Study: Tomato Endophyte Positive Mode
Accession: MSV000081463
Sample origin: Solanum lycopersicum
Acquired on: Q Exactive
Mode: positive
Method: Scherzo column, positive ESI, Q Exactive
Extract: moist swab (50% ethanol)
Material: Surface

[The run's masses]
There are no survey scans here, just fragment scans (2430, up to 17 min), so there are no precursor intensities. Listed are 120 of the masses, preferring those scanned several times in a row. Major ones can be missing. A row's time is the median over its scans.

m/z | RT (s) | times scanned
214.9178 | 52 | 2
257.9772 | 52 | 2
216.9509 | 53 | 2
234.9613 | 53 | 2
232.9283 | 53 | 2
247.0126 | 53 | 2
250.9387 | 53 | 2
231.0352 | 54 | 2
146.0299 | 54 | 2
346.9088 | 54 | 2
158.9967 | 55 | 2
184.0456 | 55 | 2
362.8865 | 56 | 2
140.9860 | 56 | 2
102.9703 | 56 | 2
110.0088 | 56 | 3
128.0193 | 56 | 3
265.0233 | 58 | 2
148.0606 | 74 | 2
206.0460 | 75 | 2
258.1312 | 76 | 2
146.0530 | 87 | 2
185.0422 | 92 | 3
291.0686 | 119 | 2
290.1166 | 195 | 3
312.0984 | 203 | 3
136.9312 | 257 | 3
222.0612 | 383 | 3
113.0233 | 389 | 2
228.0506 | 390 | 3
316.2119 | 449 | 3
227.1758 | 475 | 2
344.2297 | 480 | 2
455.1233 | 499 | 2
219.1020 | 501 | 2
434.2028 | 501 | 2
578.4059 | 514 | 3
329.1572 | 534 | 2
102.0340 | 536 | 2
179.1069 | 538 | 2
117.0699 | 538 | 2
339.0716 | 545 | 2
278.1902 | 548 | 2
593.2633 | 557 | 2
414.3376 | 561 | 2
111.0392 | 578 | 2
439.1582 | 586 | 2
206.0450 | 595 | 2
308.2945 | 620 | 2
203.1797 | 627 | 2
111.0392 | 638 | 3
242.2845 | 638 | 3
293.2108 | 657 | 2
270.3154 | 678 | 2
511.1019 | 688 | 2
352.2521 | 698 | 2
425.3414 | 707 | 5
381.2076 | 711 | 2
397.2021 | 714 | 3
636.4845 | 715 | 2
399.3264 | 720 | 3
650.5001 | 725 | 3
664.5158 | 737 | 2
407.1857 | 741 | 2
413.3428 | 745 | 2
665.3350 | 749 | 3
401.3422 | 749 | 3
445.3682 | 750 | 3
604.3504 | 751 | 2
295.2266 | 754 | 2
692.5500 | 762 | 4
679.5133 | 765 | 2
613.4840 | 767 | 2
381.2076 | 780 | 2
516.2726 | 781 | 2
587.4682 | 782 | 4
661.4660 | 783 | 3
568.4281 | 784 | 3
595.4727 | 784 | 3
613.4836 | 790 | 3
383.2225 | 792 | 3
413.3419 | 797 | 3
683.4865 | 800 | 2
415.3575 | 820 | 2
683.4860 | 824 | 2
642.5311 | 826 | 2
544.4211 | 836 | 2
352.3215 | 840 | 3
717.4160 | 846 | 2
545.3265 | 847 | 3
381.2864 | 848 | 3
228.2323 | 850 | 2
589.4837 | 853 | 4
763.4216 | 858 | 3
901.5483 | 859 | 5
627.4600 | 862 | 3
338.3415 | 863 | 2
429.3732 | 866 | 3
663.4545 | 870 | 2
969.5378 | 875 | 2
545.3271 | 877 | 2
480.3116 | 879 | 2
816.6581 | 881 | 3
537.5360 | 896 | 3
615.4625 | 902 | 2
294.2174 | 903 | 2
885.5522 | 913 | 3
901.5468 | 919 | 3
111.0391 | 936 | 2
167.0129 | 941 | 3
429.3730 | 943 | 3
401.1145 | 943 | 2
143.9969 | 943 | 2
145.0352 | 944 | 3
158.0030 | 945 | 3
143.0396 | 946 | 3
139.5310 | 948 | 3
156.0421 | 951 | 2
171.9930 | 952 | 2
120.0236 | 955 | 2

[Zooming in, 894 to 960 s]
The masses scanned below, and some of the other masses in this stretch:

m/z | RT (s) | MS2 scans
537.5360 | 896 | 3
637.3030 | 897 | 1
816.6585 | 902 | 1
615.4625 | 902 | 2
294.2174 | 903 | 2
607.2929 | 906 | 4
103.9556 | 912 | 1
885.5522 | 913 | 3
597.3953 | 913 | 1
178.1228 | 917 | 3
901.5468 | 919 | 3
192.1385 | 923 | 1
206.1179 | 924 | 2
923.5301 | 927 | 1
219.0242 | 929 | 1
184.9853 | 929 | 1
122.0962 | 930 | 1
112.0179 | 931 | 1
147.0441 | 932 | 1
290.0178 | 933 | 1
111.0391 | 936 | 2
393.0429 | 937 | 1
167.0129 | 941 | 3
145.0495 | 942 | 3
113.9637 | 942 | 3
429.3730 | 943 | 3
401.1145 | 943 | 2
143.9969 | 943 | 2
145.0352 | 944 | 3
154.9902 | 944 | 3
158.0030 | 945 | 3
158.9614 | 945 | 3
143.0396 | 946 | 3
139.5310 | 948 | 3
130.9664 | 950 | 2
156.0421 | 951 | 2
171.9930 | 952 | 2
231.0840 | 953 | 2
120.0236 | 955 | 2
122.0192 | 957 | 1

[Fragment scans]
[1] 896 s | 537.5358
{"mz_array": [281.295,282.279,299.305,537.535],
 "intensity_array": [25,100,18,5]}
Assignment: Likely N-[2-(hexadecanoylamino)ethyl]hexadecanamide, CCCCCCCCCCCCCCCC(=O)NCCNC(=O)CCCCCCCCCCCCCCC or a close isomer (C34H68N2O2, [M+H]+). Likely class: Fatty Acyls.
Peak assignments:
- 281.295 C18H37N2+
- 282.279 C18H36NO+
- 299.305 C18H39N2O+
- 537.535 C34H69N2O2+ (precursor)

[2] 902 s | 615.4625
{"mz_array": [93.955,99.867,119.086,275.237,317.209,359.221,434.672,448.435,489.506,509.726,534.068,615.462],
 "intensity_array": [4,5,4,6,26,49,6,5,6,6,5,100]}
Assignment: Ion formula probably C38H63O6+.

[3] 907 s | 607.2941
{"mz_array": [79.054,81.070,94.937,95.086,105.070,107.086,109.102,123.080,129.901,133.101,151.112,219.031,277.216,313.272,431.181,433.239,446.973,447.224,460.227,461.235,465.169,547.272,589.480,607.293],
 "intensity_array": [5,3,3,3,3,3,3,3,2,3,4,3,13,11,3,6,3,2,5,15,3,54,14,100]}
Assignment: C36H39N4O5+; most likely C36H38N4O5 as [M+H]+. No structure assigned. Likely class: Tetrapyrroles and derivatives.
Peak assignments:
- 79.054 C6H7+
- 81.070 C6H9+
- 95.086 C7H11+
- 105.070 C8H9+
- 107.086 C8H11+
- 109.102 C8H13+
- 123.080 C8H11O+
- 133.101 C10H13+
- 151.112 C10H15O+
- 277.216 C18H29O2+
- 431.181 C34H23+
- 460.227 C32H30NO2+
- 461.235 C30H29N4O+
- 465.169 C30H25O5+
- 547.272 C34H35N4O3+ loss of C2H4O2
- 607.293 C36H39N4O5+ (precursor)

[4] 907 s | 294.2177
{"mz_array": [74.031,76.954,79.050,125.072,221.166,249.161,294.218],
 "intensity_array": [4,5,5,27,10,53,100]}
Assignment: Mass differences fit C2H7N to 249.161. Candidate ion formulas, none certain: C16H28N3O2+ 0.80. If right, neutral C16H27N3O2, [M+H]+. Assuming C16H28N3O2+: peaks explained: 249.161 C14H21N2O2+, 221.166 C13H21N2O+, 125.072 C6H9N2O+.

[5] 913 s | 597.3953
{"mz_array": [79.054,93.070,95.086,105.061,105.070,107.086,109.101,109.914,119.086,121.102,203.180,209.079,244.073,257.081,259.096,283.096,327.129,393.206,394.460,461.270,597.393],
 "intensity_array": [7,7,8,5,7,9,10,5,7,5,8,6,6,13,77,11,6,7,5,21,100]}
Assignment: Composition C40H53O4+; not identified further. Likely class: Prenol lipids.
Peak assignments:
- 79.054 C6H7+
- 93.070 C7H9+
- 95.086 C7H11+
- 105.070 C8H9+
- 107.086 C8H11+
- 109.101 C8H13+
- 119.086 C9H11+
- 121.102 C9H13+
- 203.180 C15H23+
- 257.081 C15H13O4+
- 259.096 C15H15O4+
- 283.096 C17H15O4+
- 393.206 C25H29O4+
- 461.270 C30H37O4+
- 597.393 C40H53O4+ (precursor)

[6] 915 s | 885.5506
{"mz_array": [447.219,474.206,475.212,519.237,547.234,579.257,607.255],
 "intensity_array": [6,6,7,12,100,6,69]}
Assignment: Tentatively Pheophytin-b, C=Cc1c(C)c2cc3nc(c4c5[nH]c(cc6nc(cc1[nH]2)C(C=O)=C6CC)c(C)c5C(=O)C4C(=O)OC)C(CCC(=O)OCC=C(C)CCCC(C)CCCC(C)CCCC(C)C)C3C or a related isomer (C55H72N4O6, [M+H]+). Likely class: Tetrapyrroles and derivatives.
Peak assignments:
- 474.206 C32H28NO3+
- 547.234 C33H31N4O4+
- 607.255 C35H35N4O6+

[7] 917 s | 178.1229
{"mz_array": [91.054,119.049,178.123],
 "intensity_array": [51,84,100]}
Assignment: Composition C11H16NO+; not identified further.
Structure candidates for C11H16NO [M]+, most likely first:
- trimethyl(phenacyl)azanium, C[N+](C)(C)CC(=O)c1ccccc1, p=0.28
- (2-formylphenyl)methyl-trimethylazanium, C[N+](C)(C)Cc1ccccc1C=O, p=0.18
- [(E)-2-(4-hydroxyphenyl)ethenyl]-trimethylazanium, C[N+](C)(C)C=Cc1ccc(O)cc1, p=0.13
- trimethyl-(4-methylbenzoyl)azanium, Cc1ccc(C(=O)[N+](C)(C)C)cc1, p=0.05
- something else, p=0.36
Peak assignments:
- 91.054 C7H7+ loss of C4H9NO
- 119.049 C8H7O+ loss of C3H9N
- 178.123 C11H16NO+ (precursor)

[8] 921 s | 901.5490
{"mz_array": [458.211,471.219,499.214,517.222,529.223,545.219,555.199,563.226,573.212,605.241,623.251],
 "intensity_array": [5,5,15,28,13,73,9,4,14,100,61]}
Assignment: C55H73N4O7+; most likely C55H72N4O7 as [M+H]+. No structure assigned.
Peak assignments:
- 458.211 C32H28NO2+
- 545.219 C33H29N4O4+
- 573.212 C34H29N4O5+
- 605.241 C35H33N4O6+
- 623.251 C35H35N4O7+

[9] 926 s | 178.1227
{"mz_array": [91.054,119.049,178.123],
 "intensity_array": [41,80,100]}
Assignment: Composition C11H16NO+; not identified further.
Structure candidates for C11H16NO [M]+, most likely first:
- trimethyl(phenacyl)azanium, C[N+](C)(C)CC(=O)c1ccccc1, p=0.28
- (2-formylphenyl)methyl-trimethylazanium, C[N+](C)(C)Cc1ccccc1C=O, p=0.18
- [(E)-2-(4-hydroxyphenyl)ethenyl]-trimethylazanium, C[N+](C)(C)C=Cc1ccc(O)cc1, p=0.13
- trimethyl-(4-methylbenzoyl)azanium, Cc1ccc(C(=O)[N+](C)(C)C)cc1, p=0.05
- something else, p=0.36
Peak assignments:
- 91.054 C7H7+ loss of C4H9NO
- 119.049 C8H7O+ loss of C3H9N
- 178.123 C11H16NO+ (precursor)

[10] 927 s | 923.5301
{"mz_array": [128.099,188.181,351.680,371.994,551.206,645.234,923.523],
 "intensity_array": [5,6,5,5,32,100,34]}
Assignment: C55H72N4NaO7+; most likely C55H72N4O7 as [M+Na]+. No structure assigned.

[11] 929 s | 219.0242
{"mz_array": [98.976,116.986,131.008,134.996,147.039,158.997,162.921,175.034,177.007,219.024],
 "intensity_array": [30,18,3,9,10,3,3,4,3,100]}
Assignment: Reads as inorganic or metal-containing ion. A better scan would help confirm this.

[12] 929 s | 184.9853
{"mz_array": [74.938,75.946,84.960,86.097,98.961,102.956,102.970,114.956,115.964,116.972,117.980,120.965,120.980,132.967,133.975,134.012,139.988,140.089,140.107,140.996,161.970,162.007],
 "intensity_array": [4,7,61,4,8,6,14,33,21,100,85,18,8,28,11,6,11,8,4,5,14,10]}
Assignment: Reads as inorganic or metal-containing ion.

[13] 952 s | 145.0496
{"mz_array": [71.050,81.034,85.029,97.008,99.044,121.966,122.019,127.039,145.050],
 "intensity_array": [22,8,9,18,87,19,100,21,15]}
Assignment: Composition C6H9O4+; not identified further.

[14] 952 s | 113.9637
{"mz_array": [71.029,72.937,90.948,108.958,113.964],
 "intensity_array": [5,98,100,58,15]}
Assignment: Likely iron adduct ion: FeC2H4NO+.

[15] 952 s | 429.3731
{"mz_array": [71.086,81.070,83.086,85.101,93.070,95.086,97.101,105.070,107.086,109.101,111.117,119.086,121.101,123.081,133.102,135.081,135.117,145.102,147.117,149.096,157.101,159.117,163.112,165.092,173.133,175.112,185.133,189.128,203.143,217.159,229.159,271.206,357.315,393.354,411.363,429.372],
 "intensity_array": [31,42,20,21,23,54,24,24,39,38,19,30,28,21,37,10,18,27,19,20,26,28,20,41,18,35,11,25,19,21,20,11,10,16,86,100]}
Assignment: Tentatively CCC(CCC(C)C1CCC2C3C(=O)C=C4CC(O)CCC4(C)C3CCC12C)C(C)C or a related isomer (C29H48O2, [M+H]+). Likely class: Steroids and steroid derivatives.
Structure candidates for C29H48O2 [M+H]+, most likely first:
- CCC(CCC(C)C1CCC2C3C(=O)C=C4CC(O)CCC4(C)C3CCC12C)C(C)C, p=0.21
- Stigmastane-3,6-dione, CCC(CCC(C)C1CCC2C3CC(=O)C4CC(=O)CCC4(C)C3CCC12C)C(C)C, p=0.05
- CCC(CCC(C)C1CCC2C3C(C=O)=C4CC(O)CCC4(C)C3CCC12C)C(C)C, p=0.05
- CCC(CCC(C)C1CCC2C3C(=O)C(=O)C4CCCCC4(C)C3CCC12C)C(C)C, p=0.04
- CC(C)C(CCO)CCC(C)C1CCC2C3C(=O)C=C4CCCCC4(C)C3CCC12C, p=0.03
- something else, p=0.62
Peak assignments:
- 71.086 C5H11+
- 81.070 C6H9+
- 83.086 C6H11+
- 85.101 C6H13+
- 93.070 C7H9+
- 95.086 C7H11+
- 97.101 C7H13+
- 105.070 C8H9+
- 107.086 C8H11+
- 109.101 C8H13+
- 111.117 C8H15+
- 119.086 C9H11+
- 121.101 C9H13+
- 123.081 C8H11O+
- 133.102 C10H13+
- 135.081 C9H11O+
- 135.117 C10H15+
- 145.102 C11H13+
- 147.117 C11H15+
- 149.096 C10H13O+
- 157.101 C12H13+
- 159.117 C12H15+
- 163.112 C11H15O+
- 165.092 C10H13O2+
- 173.133 C13H17+
- 175.112 C12H15O+
- 185.133 C14H17+
- 189.128 C13H17O+
- 203.143 C14H19O+
- 217.159 C15H21O+
- 229.159 C16H21O+
- 271.206 C19H27O+
- 357.315 C25H41O+ loss of C4H8O
- 393.354 C29H45+ loss of 2 H2O
- 411.363 C29H47O+ loss of H2O
- 429.372 C29H49O2+ (precursor)

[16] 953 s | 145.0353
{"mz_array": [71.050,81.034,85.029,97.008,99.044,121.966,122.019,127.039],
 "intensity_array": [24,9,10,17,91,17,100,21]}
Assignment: By mass alone: 85.029 C4H5O2+.

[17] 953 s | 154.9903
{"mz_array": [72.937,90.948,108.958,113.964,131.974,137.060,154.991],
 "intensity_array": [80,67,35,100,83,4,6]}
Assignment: Reads as inorganic or metal-containing ion.

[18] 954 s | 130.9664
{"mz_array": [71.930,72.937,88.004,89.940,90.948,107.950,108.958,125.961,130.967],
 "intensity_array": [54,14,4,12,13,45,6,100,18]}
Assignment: Reads as inorganic or metal-containing ion.

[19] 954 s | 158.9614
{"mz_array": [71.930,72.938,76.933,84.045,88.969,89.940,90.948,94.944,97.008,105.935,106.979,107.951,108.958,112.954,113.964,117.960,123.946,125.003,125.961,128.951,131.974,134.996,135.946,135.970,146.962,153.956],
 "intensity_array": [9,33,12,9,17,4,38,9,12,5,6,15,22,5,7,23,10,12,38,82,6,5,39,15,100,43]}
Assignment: Reads as salt cluster ion.

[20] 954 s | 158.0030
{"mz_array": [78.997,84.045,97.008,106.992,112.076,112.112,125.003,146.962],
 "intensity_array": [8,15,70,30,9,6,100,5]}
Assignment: Unassigned.

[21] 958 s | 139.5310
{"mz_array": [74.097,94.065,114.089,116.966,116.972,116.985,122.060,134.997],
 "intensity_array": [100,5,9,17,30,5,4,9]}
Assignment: Unassigned.

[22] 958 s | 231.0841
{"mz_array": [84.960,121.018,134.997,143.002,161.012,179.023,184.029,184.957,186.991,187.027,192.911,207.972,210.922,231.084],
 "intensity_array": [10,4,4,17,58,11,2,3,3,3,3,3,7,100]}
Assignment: Reads as inorganic or metal-containing ion. A better scan would help confirm this.

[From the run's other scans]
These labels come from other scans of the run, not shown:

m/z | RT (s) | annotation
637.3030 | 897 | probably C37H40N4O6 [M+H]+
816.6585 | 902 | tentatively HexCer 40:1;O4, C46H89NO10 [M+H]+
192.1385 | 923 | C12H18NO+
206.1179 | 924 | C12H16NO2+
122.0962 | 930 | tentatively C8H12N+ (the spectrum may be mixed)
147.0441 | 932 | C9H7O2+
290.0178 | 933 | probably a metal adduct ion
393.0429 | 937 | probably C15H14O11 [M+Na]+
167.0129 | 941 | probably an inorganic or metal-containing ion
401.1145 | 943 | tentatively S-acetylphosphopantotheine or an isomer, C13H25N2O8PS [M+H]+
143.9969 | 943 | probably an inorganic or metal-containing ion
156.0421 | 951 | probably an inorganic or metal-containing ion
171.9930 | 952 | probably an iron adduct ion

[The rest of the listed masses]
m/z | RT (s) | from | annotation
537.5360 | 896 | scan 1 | likely N-[2-(hexadecanoylamino)ethyl]hexadecanamide or an isomer, C34H68N2O2 [M+H]+, usually a lab contaminant
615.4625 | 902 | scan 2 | tentatively C38H63O6+
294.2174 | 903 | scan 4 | unassigned
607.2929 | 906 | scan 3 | probably C36H38N4O5 [M+H]+
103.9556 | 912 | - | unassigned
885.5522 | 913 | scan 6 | tentatively Pheophytin-b or an isomer, C55H72N4O6 [M+H]+
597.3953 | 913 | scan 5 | C40H53O4+
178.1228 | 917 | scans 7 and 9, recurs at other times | C11H16NO+ (perhaps background, or a peak's tail)
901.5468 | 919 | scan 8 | probably C55H72N4O7 [M+H]+
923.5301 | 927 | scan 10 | probably C55H72N4O7 [M+Na]+
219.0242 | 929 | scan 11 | probably an inorganic or metal-containing ion
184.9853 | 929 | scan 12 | probably an inorganic or metal-containing ion
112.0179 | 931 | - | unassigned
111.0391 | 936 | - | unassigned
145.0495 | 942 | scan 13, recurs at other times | probably C6H9O4+ (perhaps background, or a peak's tail)
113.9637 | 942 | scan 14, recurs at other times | probably an iron adduct ion (perhaps background, or a peak's tail)
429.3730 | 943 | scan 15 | tentatively CCC(CCC(C)C1CCC2C3C(=O)C=C4CC(O)CCC4(C)C3CCC12C)C(C)C or an isomer, C29H48O2 [M+H]+
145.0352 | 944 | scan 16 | unassigned
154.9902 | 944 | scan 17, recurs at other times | probably an inorganic or metal-containing ion (perhaps background, or a peak's tail)
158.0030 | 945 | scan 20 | unassigned
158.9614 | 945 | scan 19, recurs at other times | probably a salt cluster ion (perhaps background, or a peak's tail)
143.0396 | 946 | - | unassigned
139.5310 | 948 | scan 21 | unassigned
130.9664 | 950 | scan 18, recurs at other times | probably an inorganic or metal-containing ion (perhaps background, or a peak's tail)
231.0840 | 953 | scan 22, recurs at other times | probably an inorganic or metal-containing ion (perhaps background, or a peak's tail)
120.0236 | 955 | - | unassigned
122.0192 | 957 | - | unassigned